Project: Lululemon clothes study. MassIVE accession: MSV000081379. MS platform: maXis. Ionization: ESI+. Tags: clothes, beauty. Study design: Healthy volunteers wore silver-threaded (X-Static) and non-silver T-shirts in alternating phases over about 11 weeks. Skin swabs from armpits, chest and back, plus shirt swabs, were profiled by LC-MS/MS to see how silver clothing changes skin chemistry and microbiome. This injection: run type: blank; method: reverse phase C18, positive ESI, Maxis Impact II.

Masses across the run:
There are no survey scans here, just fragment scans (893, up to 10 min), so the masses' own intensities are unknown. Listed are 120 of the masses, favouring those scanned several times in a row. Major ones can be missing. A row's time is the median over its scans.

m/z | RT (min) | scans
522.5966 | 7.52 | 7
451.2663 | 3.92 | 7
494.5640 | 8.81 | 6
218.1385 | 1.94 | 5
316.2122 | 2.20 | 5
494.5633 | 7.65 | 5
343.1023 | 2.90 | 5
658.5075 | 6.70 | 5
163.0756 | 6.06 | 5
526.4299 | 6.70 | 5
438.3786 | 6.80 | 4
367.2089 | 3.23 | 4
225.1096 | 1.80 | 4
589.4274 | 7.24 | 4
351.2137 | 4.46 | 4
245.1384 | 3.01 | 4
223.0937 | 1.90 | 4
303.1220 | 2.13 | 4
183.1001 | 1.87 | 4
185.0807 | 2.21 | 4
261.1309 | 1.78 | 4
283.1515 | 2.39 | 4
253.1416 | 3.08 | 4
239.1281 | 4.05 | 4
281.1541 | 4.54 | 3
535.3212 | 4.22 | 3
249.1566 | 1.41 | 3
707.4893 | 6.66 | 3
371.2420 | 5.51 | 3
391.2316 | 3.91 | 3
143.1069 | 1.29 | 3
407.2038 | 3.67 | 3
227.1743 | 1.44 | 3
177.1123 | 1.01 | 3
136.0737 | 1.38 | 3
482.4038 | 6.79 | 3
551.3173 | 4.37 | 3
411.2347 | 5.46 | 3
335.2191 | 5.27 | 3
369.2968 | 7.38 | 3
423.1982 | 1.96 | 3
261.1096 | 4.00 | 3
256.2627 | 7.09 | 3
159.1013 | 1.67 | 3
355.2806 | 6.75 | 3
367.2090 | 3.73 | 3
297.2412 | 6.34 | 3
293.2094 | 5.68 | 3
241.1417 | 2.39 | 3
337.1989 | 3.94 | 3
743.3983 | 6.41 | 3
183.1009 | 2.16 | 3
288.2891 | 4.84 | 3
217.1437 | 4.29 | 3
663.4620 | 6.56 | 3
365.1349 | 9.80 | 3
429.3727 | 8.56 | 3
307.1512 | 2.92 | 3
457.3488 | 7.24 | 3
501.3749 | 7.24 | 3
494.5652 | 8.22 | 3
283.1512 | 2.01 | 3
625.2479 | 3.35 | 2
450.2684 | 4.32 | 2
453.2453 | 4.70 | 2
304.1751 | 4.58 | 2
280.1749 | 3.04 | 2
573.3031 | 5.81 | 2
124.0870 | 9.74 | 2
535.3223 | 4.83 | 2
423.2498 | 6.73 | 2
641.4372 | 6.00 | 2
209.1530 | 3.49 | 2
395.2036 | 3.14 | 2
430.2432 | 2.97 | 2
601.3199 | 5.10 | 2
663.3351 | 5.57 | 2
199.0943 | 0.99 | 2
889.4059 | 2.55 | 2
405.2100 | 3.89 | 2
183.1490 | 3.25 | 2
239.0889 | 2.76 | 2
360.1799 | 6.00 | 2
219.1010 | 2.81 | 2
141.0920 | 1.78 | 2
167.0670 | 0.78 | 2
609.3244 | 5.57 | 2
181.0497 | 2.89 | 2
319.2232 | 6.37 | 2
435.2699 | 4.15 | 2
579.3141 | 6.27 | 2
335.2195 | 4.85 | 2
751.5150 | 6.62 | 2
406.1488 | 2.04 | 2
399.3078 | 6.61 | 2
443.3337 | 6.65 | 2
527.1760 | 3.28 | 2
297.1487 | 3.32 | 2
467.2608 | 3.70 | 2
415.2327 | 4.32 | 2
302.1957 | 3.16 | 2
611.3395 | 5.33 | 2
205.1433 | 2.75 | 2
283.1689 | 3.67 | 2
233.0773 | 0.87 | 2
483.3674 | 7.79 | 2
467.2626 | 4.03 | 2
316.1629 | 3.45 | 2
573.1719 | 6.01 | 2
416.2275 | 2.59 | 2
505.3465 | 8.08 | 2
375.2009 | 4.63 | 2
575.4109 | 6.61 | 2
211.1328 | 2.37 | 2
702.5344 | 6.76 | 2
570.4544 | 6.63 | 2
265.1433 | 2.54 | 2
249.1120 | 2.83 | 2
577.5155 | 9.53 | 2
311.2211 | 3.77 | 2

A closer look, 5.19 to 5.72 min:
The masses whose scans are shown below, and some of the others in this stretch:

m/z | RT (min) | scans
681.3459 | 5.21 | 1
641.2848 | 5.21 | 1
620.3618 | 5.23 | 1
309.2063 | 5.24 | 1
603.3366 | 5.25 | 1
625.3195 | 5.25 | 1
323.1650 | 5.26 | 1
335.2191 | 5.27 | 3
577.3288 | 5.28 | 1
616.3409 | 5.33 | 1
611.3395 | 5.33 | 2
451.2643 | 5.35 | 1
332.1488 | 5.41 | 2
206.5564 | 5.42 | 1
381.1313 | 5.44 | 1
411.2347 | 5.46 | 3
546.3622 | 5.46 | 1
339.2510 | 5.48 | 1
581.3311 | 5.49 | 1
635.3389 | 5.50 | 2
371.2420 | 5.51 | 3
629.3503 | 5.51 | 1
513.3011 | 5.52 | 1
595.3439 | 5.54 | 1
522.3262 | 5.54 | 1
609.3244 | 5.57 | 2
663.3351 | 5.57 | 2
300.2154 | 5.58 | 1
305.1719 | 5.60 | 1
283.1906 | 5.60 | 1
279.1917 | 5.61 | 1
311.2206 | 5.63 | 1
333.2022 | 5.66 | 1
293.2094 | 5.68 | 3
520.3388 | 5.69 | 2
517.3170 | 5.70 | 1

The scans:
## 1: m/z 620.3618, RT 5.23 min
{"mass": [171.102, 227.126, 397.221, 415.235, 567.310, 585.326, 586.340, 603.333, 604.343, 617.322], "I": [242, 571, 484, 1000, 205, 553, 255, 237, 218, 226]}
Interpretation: Tentative composition C30H54NO12+.
Fragment ions: 171.102: C9H15O3+; 227.126: C12H19O4+; 397.221: C21H33O7+; 415.235: C21H35O8+; 567.310: C30H47O10+ (loss of 2 H2O + NH3); 585.326: C30H49O11+ (loss of H2O + NH3); 603.333: C30H51O12+ (loss of NH3)

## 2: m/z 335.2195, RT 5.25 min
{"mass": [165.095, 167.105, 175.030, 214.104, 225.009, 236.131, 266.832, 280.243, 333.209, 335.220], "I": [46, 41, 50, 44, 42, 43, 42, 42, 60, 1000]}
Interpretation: Tentative composition C18H32NaO4+. Another ion of the same compound would help confirm this.

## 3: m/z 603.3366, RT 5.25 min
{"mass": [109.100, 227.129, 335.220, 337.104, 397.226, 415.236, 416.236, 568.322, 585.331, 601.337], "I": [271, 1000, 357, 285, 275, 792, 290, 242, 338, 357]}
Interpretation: Tentative composition C30H51O12+.
Fragment ions: 109.100: C8H13+; 227.129: C12H19O4+; 335.220: C20H31O4+; 397.226: C21H33O7+; 415.236: C21H35O8+; 585.331: C30H49O11+ (loss of H2O)

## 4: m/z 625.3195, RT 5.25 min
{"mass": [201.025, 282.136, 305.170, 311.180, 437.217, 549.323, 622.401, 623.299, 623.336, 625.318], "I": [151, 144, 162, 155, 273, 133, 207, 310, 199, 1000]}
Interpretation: Ion formula C30H50NaO12+; adduct and structure open. Another ion of the same compound would help confirm this. Estimated probability 0.91.
Fragment ions: 305.170: C16H26NaO4+; 625.318: C30H50NaO12+ (precursor)

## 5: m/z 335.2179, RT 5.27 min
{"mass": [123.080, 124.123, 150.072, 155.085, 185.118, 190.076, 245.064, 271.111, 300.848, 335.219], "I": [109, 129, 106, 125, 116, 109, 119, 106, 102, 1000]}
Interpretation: Tentative composition C18H32NaO4+. Another ion of the same compound would help confirm this.

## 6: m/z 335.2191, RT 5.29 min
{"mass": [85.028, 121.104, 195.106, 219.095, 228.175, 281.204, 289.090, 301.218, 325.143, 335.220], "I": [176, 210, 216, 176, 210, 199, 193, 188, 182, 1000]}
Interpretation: Tentative composition C18H32NaO4+. Another ion of the same compound would help confirm this. Some main peaks are unassigned, so the spectrum may be mixed.

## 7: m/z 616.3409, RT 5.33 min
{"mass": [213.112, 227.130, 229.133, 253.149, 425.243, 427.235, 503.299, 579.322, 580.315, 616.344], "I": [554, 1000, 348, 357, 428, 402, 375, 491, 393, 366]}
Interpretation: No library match. Formula candidates: C34H51NO7P+, score 0.27.

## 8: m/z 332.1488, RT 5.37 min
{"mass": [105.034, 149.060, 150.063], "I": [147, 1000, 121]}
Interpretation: Diethylene glycol dibenzoate, O=C(OCCOCCOC(=O)c1ccccc1)c1ccccc1; C18H18O5, [M+NH4]+. No standard was run. Estimated probability 0.97.
Fragment ions: 105.034: C7H5O+ benzoyl; 149.060: C9H9O2+
Chance of each structure for C18H18O5 [M+NH4]+: 0.97 Diethylene glycol dibenzoate, O=C(OCCOCCOC(=O)c1ccccc1)c1ccccc1; 0.03 none of these

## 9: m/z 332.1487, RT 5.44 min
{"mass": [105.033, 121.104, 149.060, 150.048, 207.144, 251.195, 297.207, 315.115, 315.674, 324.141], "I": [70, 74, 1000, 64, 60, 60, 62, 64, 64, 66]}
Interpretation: Tentative composition C18H22NO5+. Estimated probability 0.59.
Fragment ions: 105.033: C7H5O+; 149.060: C9H9O2+

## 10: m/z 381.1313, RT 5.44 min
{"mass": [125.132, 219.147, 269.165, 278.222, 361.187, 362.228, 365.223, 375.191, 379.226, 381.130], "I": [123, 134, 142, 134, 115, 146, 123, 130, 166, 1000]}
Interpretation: Tentative composition C20H22NaO6+. Another ion of the same compound would help confirm this. Some main peaks are unassigned, so the spectrum may be mixed.

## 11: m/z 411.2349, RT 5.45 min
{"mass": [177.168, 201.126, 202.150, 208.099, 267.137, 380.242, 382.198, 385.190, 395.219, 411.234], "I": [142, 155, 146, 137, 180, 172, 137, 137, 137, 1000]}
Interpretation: Ion formula C20H36NaO7+; adduct and structure open. Another ion of the same compound would help confirm this.

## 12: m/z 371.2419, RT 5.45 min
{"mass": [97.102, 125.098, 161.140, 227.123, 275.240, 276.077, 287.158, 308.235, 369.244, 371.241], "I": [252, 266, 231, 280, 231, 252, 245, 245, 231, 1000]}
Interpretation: Tentative composition C20H35O6+. Another ion of the same compound would help confirm this.

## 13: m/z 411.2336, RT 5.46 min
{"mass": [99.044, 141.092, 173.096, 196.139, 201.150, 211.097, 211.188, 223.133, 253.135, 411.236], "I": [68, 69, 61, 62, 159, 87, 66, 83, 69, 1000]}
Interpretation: Tentative composition C20H36NaO7+.
Fragment ions: 99.044: C5H7O2+; 141.092: C8H13O2+; 173.096: C12H13O+; 201.150: C11H21O3+; 211.097: C11H15O4+; 411.236: C20H36NaO7+ (precursor)

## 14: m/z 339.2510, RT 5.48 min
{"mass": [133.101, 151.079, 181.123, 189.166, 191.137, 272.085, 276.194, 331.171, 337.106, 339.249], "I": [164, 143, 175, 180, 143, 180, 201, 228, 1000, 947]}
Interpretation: Tentative composition C18H36NaO4+. Another ion of the same compound would help confirm this. Some main peaks are unassigned, so the spectrum may be mixed.

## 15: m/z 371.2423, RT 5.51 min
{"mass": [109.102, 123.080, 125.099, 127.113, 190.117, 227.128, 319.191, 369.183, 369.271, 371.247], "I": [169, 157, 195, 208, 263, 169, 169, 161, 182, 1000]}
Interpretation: Tentative composition C20H35O6+. Another ion of the same compound would help confirm this. Some main peaks are unassigned, so the spectrum may be mixed.

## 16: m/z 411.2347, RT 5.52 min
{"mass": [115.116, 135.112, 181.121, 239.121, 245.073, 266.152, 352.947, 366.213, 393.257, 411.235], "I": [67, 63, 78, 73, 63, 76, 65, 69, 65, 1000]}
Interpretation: Ion formula C20H36NaO7+; adduct and structure open. Another ion of the same compound would help confirm this.

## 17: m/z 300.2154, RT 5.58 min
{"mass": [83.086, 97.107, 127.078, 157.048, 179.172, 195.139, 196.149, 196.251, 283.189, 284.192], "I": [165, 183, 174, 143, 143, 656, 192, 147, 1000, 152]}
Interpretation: Tentative composition C16H30NO4+. This scan alone may not settle the call. Estimated probability 0.78.
Fragment ions: 83.086: C6H11+; 157.048: C7H9O4+; 195.139: C12H19O2+; 283.189: C16H27O4+ (loss of NH3)

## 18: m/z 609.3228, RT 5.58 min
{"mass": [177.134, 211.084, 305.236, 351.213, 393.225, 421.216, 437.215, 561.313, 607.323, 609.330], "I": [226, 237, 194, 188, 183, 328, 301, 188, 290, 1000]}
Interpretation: Tentative composition C30H50NaO11+.
Fragment ions: 211.084: C7H15O7+; 421.216: C21H34NaO7+

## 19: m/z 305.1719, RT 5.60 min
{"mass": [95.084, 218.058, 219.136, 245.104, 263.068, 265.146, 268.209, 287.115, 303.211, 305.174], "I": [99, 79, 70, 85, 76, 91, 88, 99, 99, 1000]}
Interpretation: Ion formula C16H26NaO4+; adduct and structure open. Another ion of the same compound would help confirm this.

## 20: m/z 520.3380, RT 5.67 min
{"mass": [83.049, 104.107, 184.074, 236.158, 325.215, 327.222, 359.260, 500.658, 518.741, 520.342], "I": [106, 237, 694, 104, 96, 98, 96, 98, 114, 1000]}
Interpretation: LPC 18:2, C26H50NO7P, [M+H]+; lysophosphatidylcholine by its class-specific fragments.
Fragment ions: 83.049: C5H7O+; 104.107: C5H14NO+; 325.215: C15H34O5P+; 359.260: C23H35O3+; 520.342: C26H51NO7P+ (precursor)

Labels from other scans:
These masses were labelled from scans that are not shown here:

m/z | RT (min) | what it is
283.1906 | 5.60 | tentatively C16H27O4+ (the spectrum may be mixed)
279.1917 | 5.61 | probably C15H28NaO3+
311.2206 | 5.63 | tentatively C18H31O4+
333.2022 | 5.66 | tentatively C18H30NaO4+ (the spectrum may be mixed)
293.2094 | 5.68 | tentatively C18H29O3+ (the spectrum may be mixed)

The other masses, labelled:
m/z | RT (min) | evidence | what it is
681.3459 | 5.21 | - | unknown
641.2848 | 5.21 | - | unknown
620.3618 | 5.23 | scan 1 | tentatively C30H54NO12+
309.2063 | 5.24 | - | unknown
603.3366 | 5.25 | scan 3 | tentatively C30H51O12+
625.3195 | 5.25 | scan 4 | probably C30H50NaO12+
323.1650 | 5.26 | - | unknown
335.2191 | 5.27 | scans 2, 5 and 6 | tentatively C18H32NaO4+
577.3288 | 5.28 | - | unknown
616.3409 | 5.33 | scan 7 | unknown
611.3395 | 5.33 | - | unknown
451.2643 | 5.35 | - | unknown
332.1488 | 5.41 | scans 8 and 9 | Diethylene glycol dibenzoate, C18H18O5 [M+NH4]+, usually a lab contaminant
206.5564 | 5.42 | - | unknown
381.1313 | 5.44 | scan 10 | tentatively C20H22NaO6+ (the spectrum may be mixed)
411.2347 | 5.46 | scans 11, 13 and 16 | probably C20H36NaO7+
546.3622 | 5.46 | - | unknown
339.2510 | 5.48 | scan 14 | tentatively C18H36NaO4+ (the spectrum may be mixed)
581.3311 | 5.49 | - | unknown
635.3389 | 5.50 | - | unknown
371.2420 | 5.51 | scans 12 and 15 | tentatively C20H35O6+
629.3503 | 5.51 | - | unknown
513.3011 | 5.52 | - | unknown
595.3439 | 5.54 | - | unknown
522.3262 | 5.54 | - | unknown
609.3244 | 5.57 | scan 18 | tentatively C30H50NaO11+
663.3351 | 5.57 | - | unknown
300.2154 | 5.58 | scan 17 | tentatively C16H30NO4+
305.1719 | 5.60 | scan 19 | probably C16H26NaO4+
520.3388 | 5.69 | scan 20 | LPC 18:2, C26H50NO7P [M+H]+
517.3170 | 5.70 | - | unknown